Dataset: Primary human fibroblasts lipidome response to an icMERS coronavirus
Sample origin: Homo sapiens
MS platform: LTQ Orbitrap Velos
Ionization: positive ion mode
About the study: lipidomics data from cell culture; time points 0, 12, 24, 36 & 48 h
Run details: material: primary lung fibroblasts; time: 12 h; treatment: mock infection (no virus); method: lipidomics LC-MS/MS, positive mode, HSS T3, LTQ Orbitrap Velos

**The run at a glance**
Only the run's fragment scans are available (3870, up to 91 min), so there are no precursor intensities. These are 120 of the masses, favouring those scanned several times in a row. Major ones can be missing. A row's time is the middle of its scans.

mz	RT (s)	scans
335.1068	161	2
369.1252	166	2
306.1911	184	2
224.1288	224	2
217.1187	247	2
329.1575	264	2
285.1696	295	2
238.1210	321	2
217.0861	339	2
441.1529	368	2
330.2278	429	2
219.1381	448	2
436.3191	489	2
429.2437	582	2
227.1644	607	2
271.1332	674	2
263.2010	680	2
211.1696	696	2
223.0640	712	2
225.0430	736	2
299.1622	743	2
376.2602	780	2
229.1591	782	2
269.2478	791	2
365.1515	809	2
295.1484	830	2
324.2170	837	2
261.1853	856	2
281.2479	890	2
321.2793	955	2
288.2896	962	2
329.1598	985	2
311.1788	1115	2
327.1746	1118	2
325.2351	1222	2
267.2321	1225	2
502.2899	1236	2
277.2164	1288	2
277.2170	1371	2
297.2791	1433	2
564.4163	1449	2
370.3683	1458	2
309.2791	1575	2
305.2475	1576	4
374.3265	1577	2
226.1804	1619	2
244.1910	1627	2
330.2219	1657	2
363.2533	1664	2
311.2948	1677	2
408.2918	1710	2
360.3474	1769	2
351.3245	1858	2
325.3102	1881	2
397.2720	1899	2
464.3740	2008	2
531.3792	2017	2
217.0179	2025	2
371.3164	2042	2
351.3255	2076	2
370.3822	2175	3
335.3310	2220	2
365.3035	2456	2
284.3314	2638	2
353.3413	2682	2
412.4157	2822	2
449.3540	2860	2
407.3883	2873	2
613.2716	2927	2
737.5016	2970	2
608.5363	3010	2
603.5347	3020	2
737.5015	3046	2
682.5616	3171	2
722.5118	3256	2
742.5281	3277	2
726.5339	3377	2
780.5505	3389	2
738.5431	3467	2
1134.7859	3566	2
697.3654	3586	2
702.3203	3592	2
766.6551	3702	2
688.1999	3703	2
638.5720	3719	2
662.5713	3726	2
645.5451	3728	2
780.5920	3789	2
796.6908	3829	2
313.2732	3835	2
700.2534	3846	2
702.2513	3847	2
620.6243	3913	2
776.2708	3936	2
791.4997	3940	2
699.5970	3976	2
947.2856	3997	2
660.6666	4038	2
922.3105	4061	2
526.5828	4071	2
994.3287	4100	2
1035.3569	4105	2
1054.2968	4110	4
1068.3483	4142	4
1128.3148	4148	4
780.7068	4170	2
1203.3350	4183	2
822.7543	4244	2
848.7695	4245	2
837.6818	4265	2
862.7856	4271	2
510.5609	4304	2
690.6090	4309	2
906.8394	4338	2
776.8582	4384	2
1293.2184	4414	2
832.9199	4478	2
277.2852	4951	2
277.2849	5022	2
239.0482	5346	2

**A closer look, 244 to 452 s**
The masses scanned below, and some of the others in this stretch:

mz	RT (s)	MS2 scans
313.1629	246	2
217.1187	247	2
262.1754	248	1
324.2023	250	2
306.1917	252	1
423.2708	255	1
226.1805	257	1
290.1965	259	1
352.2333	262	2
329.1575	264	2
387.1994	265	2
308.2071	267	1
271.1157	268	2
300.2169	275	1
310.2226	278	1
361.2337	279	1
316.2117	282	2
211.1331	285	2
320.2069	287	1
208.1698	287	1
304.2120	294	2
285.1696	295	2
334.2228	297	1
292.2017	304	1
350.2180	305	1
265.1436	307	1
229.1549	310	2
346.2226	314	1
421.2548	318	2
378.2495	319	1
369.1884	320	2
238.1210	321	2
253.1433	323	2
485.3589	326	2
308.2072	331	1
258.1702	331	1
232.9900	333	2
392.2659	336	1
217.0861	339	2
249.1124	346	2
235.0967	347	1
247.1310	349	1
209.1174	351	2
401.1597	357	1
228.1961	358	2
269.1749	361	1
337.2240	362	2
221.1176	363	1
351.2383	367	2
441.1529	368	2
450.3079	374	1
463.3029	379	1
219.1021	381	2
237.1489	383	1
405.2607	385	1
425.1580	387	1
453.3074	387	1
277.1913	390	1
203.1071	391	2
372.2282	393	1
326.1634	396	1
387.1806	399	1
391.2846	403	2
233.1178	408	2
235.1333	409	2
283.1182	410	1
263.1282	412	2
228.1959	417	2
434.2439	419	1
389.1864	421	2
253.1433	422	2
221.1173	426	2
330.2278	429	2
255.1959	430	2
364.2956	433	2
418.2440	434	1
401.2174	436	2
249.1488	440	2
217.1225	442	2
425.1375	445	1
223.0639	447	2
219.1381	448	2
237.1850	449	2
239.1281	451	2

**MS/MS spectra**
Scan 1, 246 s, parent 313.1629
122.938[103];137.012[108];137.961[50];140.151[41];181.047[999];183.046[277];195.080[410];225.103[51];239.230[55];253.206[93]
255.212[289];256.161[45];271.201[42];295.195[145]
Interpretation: Ion formula probably C14H26NaO6+. This scan alone may not settle the call. Much of the strong signal is not assigned to this ion.

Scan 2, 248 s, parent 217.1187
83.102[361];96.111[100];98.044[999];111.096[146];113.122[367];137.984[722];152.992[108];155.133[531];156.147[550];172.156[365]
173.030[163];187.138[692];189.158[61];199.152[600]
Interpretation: Ion formula probably C9H17N2O4+. This scan alone may not settle the call. Much of the strong signal is not assigned to this ion.

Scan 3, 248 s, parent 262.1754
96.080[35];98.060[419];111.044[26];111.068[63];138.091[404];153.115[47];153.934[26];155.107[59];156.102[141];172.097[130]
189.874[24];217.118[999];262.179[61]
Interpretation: Mass differences fit C2H7N to 217.118. Fragments with one fitting formula: 172.097 C8H14NO3+, 156.102 C8H14NO2+, 155.107 C9H15O2+. Candidate ion formulas, none certain: C11H24N3O4+, score 0.26.

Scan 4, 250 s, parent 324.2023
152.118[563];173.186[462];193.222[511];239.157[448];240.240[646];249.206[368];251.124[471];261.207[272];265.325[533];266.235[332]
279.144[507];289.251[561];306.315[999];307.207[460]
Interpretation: Mass differences fit C2H7N to 279.144.

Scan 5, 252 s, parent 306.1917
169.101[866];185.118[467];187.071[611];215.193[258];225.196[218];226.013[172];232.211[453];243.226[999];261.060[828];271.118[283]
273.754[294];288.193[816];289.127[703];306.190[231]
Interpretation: Fragments with one fitting formula: 169.101 C13H13+.

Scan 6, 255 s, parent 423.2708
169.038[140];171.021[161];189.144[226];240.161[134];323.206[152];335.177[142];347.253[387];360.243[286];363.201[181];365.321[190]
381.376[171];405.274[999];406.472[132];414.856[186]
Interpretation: No annotation.

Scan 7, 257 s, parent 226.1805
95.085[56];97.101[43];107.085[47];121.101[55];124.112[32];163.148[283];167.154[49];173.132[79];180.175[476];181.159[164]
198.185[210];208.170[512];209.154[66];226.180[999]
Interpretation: Composition C13H24NO2+; not identified further. Estimated probability 0.99.
Annotated peaks:
95.085 C7H11+
97.101 C7H13+
107.085 C8H11+
121.101 C9H13+
124.112 C8H14N+
163.148 C12H19+ (loss of CH5NO2)
173.132 C13H17+ (loss of 2 H2O + NH3)
180.175 C12H22N+ (loss of CH2O2)
181.159 C12H21O+ (loss of CH3NO)
198.185 C12H24NO+ (loss of CO)
208.170 C13H22NO+ (loss of H2O)
209.154 C13H21O2+ (loss of NH3)
226.180 C13H24NO2+ precursor

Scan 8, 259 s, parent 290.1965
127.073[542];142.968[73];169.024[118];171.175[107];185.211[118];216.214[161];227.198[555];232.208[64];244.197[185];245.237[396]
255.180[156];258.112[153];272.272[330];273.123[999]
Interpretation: Fragments with one fitting formula: 171.175 C11H23O+.

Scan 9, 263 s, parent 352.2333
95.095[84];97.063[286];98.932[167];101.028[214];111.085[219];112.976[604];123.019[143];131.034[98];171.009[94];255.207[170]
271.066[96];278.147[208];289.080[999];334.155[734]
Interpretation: Composition C16H34NO7+; not identified further. This scan alone may not settle the call. Much of the strong signal is not assigned to this ion.

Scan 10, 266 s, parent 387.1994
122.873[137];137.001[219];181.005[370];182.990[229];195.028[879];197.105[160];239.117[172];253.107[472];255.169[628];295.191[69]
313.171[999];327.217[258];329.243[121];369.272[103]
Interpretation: Ion formula probably C17H32NaO8+. This scan alone may not settle the call.

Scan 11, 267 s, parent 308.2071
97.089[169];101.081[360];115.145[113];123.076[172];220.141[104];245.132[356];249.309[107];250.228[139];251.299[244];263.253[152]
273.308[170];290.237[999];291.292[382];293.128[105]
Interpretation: Not annotated.

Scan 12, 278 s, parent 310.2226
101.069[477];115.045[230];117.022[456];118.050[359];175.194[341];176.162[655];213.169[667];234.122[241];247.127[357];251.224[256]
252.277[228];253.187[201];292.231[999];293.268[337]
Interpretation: Unassigned.

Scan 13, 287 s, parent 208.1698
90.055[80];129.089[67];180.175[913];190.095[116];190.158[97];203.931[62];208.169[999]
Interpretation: Composition C13H22NO+; not identified further. Estimated probability 0.92.
Annotated peaks:
180.175 C12H22N+ (loss of CO)
208.169 C13H22NO+ precursor
Structure candidates for C13H21NO [M+H]+, most likely first:
N-(4-methyl-10-methylidenecyclodecen-1-yl)formamide, C=C1CCCCCC(C)CC=C1NC=O 0.10
4,4-dimethyl-2-pyrrolidin-1-ylcyclohex-2-ene-1-carbaldehyde, CC1(C)C=C(N2CCCC2)C(C=O)CC1 0.04
4,4,6-trimethyl-2-pyrrolidin-1-ylcyclohex-2-en-1-one, CC1CC(C)(C)C=C(N2CCCC2)C1=O 0.03
none of these 0.83

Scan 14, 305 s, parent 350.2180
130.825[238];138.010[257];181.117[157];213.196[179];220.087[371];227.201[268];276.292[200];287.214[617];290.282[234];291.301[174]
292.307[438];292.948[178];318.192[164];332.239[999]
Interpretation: Mass differences fit CH4O to 318.192.

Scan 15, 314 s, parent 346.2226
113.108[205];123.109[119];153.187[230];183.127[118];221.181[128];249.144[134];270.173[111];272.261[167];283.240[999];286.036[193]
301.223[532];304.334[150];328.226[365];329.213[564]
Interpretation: Fragments with one fitting formula: 113.108 C6H13N2+.

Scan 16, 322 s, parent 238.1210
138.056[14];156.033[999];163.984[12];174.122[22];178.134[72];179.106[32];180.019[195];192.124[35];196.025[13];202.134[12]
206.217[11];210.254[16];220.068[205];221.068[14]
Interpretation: Candidate ion formulas, none certain: C9H21NO4P+, score 0.14.

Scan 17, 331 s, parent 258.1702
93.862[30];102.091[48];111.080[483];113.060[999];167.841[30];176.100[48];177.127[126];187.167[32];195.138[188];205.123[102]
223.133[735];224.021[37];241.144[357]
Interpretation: Composition C13H24NO4+; not identified further. Estimated probability 1.00. Class: Lactones.
Annotated peaks:
111.080 C7H11O+
113.060 C6H9O2+
177.127 C12H17O+
195.138 C12H19O2+ (loss of CH5NO2)
205.123 C13H17O2+ (loss of 2 H2O + NH3)
223.133 C13H19O3+ (loss of H2O + NH3)
241.144 C13H21O4+ (loss of NH3)

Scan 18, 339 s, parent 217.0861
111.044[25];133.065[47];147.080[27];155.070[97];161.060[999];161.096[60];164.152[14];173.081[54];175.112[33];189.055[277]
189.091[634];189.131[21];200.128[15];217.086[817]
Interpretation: Composition C13H13O3+; not identified further. Estimated probability 1.00.
Annotated peaks:
133.065 C9H9O+ (loss of C4H4O2)
161.060 C10H9O2+ (loss of C3H4O)
161.096 C11H13O+ (loss of C2O2)
189.055 C11H9O3+ (loss of C2H4)
189.091 C12H13O2+ (loss of CO)
217.086 C13H13O3+ precursor

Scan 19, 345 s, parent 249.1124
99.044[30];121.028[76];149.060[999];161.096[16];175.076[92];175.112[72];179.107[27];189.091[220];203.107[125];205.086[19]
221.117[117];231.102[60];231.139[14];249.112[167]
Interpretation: Composition C14H17O4+; not identified further. Estimated probability 1.00.
Annotated peaks:
121.028 C7H5O2+
149.060 C9H9O2+
175.076 C11H11O2+ (loss of C3H6O2)
175.112 C12H15O+ (loss of C2H2O3)
189.091 C12H13O2+ (loss of C2H4O2)
203.107 C13H15O2+ (loss of CH2O2)
221.117 C13H17O3+ (loss of CO)
231.102 C14H15O3+ (loss of H2O)
249.112 C14H17O4+ precursor

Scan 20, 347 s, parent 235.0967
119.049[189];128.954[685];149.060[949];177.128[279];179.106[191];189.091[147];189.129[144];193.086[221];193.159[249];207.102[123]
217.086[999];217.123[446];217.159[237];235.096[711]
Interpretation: Likely formula C13H14O4 ([M+H]+, ion C13H15O4+). Estimated probability 0.94.
Annotated peaks:
119.049 C8H7O+
149.060 C9H9O2+ (loss of C4H6O2)
179.106 C11H15O2+ (loss of C2O2)
189.091 C12H13O2+ (loss of CH2O2)
193.086 C11H13O3+ (loss of C2H2O)
207.102 C12H15O3+ (loss of CO)
217.086 C13H13O3+ (loss of H2O)
235.096 C13H15O4+ precursor

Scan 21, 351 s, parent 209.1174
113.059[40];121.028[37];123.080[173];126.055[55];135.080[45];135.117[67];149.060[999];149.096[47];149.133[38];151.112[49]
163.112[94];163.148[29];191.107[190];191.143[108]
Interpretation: Composition C12H17O3+; not identified further. Estimated probability 1.00.
Annotated peaks:
113.059 C6H9O2+ (loss of C6H8O)
123.080 C8H11O+ (loss of C4H6O2)
135.080 C9H11O+ (loss of C3H6O2)
135.117 C10H15+ (loss of C2H2O3)
149.060 C9H9O2+ (loss of C3H8O)
149.096 C10H13O+ (loss of C2H4O2)
151.112 C10H15O+ (loss of C2H2O2)
163.112 C11H15O+ (loss of CH2O2)
191.107 C12H15O2+ (loss of H2O)

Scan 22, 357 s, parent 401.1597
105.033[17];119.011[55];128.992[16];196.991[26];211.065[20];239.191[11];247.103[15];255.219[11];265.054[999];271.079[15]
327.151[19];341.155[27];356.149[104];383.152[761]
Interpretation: Best formula C20H21FN4O4 as [M+H]+; not identified further.
Annotated peaks:
265.054 C16H8FNO2+•
356.149 C18H20N4O4+•
383.152 C20H20FN4O3+ (loss of H2O)

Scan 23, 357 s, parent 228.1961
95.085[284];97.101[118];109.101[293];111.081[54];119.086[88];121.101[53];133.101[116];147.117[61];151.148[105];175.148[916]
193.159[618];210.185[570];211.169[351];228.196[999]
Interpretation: Composition C13H26NO2+; not identified further. Estimated probability 1.00. Class: Fatty Acyls.
Annotated peaks:
95.085 C7H11+
97.101 C7H13+
109.101 C8H13+
111.081 C7H11O+
119.086 C9H11+
121.101 C9H13+
133.101 C10H13+
147.117 C11H15+
151.148 C11H19+ (loss of C2H7NO2)
175.148 C13H19+ (loss of 2 H2O + NH3)
193.159 C13H21O+ (loss of H2O + NH3)
210.185 C13H24NO+ (loss of H2O)
211.169 C13H23O2+ (loss of NH3)
228.196 C13H26NO2+ precursor

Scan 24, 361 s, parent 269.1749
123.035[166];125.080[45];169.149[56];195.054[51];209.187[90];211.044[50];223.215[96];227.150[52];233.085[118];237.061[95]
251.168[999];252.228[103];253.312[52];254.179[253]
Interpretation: Ion formula probably C15H25O4+. This scan alone may not settle the call. Much of the strong signal is not assigned to this ion.

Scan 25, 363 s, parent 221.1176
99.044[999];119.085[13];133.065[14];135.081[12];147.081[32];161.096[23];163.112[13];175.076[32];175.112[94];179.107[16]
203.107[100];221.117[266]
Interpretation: Composition C13H17O3+; not identified further. Estimated probability 1.00.
Annotated peaks:
99.044 C5H7O2+
175.112 C12H15O+ (loss of CH2O2)
203.107 C13H15O2+ (loss of H2O)
221.117 C13H17O3+ precursor

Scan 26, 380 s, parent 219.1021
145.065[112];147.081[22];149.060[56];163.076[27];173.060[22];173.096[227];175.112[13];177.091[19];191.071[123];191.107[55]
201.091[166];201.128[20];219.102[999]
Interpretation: Composition C13H15O3+; not identified further. Estimated probability 1.00.
Annotated peaks:
145.065 C10H9O+ (loss of C3H6O2)
147.081 C10H11O+ (loss of C3H4O2)
149.060 C9H9O2+ (loss of C4H6O)
163.076 C10H11O2+ (loss of C3H4O)
173.060 C11H9O2+ (loss of C2H6O)
173.096 C12H13O+ (loss of CH2O2)
175.112 C12H15O+ (loss of CO2)
177.091 C11H13O2+ (loss of C2H2O)
191.071 C11H11O3+ (loss of C2H4)
191.107 C12H15O2+ (loss of CO)
201.091 C13H13O2+ (loss of H2O)
219.102 C13H15O3+ precursor

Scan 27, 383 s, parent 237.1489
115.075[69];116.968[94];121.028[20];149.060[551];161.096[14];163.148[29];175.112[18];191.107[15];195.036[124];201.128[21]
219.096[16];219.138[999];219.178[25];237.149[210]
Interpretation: Composition C14H21O3+; not identified further. Estimated probability 1.00. Class: Organooxygen compounds.
Annotated peaks:
115.075 C6H11O2+
149.060 C9H9O2+ (loss of C5H12O)
219.138 C14H19O2+ (loss of H2O)
237.149 C14H21O3+ precursor

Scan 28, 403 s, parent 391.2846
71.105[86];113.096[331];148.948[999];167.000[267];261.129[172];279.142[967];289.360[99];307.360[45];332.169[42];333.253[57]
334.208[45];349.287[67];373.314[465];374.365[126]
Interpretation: Ion formula probably C24H39O4+. Much of the strong signal is not assigned to this ion.

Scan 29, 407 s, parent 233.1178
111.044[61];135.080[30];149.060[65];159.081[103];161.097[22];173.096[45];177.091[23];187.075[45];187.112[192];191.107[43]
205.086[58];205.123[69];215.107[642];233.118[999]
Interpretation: Composition C14H17O3+; not identified further. Estimated probability 0.99.
Annotated peaks:
111.044 C6H7O2+
135.080 C9H11O+ (loss of C5H6O2)
149.060 C9H9O2+ (loss of C5H8O)
159.081 C11H11O+ (loss of C3H6O2)
173.096 C12H13O+ (loss of C2H4O2)
187.075 C12H11O2+ (loss of C2H6O)
187.112 C13H15O+ (loss of CH2O2)
191.107 C12H15O2+ (loss of C2H2O)
205.086 C12H13O3+ (loss of C2H4)
205.123 C13H17O2+ (loss of CO)
215.107 C14H15O2+ (loss of H2O)
233.118 C14H17O3+ precursor

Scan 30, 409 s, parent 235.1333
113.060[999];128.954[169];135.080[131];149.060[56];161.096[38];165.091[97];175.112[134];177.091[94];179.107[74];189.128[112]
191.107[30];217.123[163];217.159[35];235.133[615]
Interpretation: Composition C14H19O3+; not identified further. Estimated probability 0.99.
Annotated peaks:
113.060 C6H9O2+
135.080 C9H11O+
149.060 C9H9O2+ (loss of C5H10O)
165.091 C10H13O2+ (loss of C4H6O)
175.112 C12H15O+ (loss of C2H4O2)
177.091 C11H13O2+ (loss of C3H6O)
179.107 C11H15O2+ (loss of C3H4O)
189.128 C13H17O+ (loss of CH2O2)
217.123 C14H17O2+ (loss of H2O)
235.133 C14H19O3+ precursor

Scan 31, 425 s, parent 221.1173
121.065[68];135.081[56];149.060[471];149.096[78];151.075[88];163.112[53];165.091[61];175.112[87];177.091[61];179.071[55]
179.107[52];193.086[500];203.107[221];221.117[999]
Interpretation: Composition C13H17O3+; not identified further. Estimated probability 1.00.
Annotated peaks:
121.065 C8H9O+
135.081 C9H11O+ (loss of C4H6O2)
149.060 C9H9O2+ (loss of C4H8O)
149.096 C10H13O+ (loss of C3H4O2)
151.075 C9H11O2+ (loss of C4H6O)
163.112 C11H15O+ (loss of C2H2O2)
165.091 C10H13O2+ (loss of C3H4O)
175.112 C12H15O+ (loss of CH2O2)
177.091 C11H13O2+ (loss of C2H4O)
179.071 C10H11O3+ (loss of C3H6)
179.107 C11H15O2+ (loss of C2H2O)
193.086 C11H13O3+ (loss of C2H4)
203.107 C13H15O2+ (loss of H2O)
221.117 C13H17O3+ precursor

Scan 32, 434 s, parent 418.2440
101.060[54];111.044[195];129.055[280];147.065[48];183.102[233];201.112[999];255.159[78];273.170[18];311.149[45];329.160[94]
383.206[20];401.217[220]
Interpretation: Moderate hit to (AA-BD)2 cylic, O=C1CCCCC(=O)OCCCCOC(=O)CCCCC(=O)OCCCCO1; C20H32O8 as [M+NH4]+. The formula is firmer than the structure.
Annotated peaks:
101.060 C5H9O2+
111.044 C6H7O2+
129.055 C6H9O3+
147.065 C6H11O4+
183.102 C10H15O3+
201.112 C10H17O4+
255.159 C14H23O4+
401.217 C20H33O8+ (loss of NH3)

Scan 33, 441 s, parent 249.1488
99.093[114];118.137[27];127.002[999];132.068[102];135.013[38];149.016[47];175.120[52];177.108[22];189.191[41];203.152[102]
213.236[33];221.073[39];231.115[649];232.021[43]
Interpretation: Composition C15H21O3+; not identified further. This scan alone may not settle the call. Much of the strong signal is not assigned to this ion.

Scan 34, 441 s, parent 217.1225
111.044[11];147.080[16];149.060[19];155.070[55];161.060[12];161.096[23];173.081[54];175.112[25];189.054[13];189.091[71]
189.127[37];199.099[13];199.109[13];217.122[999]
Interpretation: Composition C14H17O2+; not identified further. Estimated probability 0.98.
Annotated peaks:
111.044 C6H7O2+
147.080 C10H11O+ (loss of C4H6O)
149.060 C9H9O2+ (loss of C5H8)
161.060 C10H9O2+ (loss of C4H8)
161.096 C11H13O+ (loss of C3H4O)
175.112 C12H15O+ (loss of C2H2O)
189.091 C12H13O2+ (loss of C2H4)
189.127 C13H17O+ (loss of CO)
217.122 C14H17O2+ precursor

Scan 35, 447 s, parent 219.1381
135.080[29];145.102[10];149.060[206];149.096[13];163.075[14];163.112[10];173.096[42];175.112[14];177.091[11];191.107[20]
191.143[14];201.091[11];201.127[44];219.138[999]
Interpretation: Composition C14H19O2+; not identified further. Estimated probability 1.00.
Annotated peaks:
135.080 C9H11O+ (loss of C5H8O)
145.102 C11H13+ (loss of C3H6O2)
149.060 C9H9O2+ (loss of C5H10)
149.096 C10H13O+ (loss of C4H6O)
163.075 C10H11O2+ (loss of C4H8)
163.112 C11H15O+ (loss of C3H4O)
173.096 C12H13O+ (loss of C2H6O)
175.112 C12H15O+ (loss of C2H4O)
177.091 C11H13O2+ (loss of C3H6)
191.107 C12H15O2+ (loss of C2H4)
191.143 C13H19O+ (loss of CO)
201.127 C14H17O+ (loss of H2O)
219.138 C14H19O2+ precursor

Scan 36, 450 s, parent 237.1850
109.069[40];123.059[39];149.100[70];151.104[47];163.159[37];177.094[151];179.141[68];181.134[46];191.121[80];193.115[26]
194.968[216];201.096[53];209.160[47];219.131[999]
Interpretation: Ion formula probably C15H25O2+. This scan alone may not settle the call. Much of the strong signal is not assigned to this ion.

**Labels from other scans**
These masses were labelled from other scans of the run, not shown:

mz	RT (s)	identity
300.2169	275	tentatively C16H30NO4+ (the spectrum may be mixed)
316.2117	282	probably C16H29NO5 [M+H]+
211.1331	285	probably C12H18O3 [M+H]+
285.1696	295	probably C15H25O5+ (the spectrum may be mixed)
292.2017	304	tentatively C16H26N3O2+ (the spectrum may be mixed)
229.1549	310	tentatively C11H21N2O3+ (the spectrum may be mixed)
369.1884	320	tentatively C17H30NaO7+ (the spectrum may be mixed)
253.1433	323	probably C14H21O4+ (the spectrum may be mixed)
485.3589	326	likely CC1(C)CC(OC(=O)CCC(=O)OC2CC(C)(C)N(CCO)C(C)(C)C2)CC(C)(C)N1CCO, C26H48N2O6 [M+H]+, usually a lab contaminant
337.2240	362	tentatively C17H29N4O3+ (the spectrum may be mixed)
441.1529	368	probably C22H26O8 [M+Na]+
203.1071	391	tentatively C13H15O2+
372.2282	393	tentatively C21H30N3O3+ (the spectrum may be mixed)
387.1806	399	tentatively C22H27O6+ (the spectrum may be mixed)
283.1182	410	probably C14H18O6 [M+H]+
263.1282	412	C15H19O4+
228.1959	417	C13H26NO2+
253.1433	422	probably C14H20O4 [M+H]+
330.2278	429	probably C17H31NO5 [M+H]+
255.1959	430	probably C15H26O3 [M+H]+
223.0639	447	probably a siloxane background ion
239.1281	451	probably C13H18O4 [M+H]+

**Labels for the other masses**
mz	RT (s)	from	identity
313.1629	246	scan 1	tentatively C14H26NaO6+ (the spectrum may be mixed)
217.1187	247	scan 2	tentatively C9H17N2O4+ (the spectrum may be mixed)
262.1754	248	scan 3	unassigned
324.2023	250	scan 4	unassigned
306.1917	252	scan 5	unassigned
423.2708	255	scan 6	unassigned
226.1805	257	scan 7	C13H24NO2+
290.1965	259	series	likely a PEG-type polymer or detergent, in a series 44.026 Da apart in neutral mass
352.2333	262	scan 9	probably C16H34NO7+ (the spectrum may be mixed)
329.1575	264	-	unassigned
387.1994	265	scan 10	tentatively C17H32NaO8+
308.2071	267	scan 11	unassigned
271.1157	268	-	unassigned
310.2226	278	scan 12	unassigned
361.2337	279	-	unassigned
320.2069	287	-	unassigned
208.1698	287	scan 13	C13H22NO+
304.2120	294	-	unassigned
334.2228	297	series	likely a PEG-type polymer or detergent, in a series 44.026 Da apart in neutral mass
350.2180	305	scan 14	unassigned
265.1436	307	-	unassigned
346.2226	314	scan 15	unassigned
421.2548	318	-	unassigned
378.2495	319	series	likely a PEG-type polymer or detergent, in a series 44.026 Da apart in neutral mass
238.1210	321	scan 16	unassigned
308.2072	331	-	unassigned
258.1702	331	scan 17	C13H24NO4+
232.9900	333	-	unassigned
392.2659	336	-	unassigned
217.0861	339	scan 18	C13H13O3+
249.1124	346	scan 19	C14H17O4+
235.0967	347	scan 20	probably C13H14O4 [M+H]+
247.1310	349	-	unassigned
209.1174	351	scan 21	C12H17O3+
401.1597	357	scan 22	probably C20H21FN4O4 [M+H]+
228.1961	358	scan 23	C13H26NO2+
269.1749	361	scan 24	tentatively C15H25O4+ (the spectrum may be mixed)
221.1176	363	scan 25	C13H17O3+
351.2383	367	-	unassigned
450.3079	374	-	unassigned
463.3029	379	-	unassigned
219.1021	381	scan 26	C13H15O3+
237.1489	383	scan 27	C14H21O3+
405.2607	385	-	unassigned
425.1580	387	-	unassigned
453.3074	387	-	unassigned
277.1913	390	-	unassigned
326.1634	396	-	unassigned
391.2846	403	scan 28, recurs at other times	tentatively C24H39O4+ (the spectrum may be mixed) (perhaps background, or a peak's tail)
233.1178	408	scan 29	C14H17O3+
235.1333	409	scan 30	C14H19O3+
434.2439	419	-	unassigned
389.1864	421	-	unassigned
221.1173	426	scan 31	C13H17O3+
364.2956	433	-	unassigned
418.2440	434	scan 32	tentatively (AA-BD)2 cylic or an isomer, C20H32O8 [M+NH4]+, usually a lab contaminant
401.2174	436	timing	probably [M+H]+ of the molecule that gives 418.2440 (tentatively (AA-BD)2 cylic or an isomer), usually a lab contaminant
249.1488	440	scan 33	probably C15H21O3+ (the spectrum may be mixed)
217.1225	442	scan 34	C14H17O2+
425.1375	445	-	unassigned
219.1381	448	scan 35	C14H19O2+
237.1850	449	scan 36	tentatively C15H25O2+ (the spectrum may be mixed)

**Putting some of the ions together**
- At 434 s, 2 masses probably come from one molecule, tentatively (AA-BD)2 cylic or an isomer (C20H32O8), usually a lab contaminant: 418.2440 [M+NH4]+ and 401.2174 [M+H]+.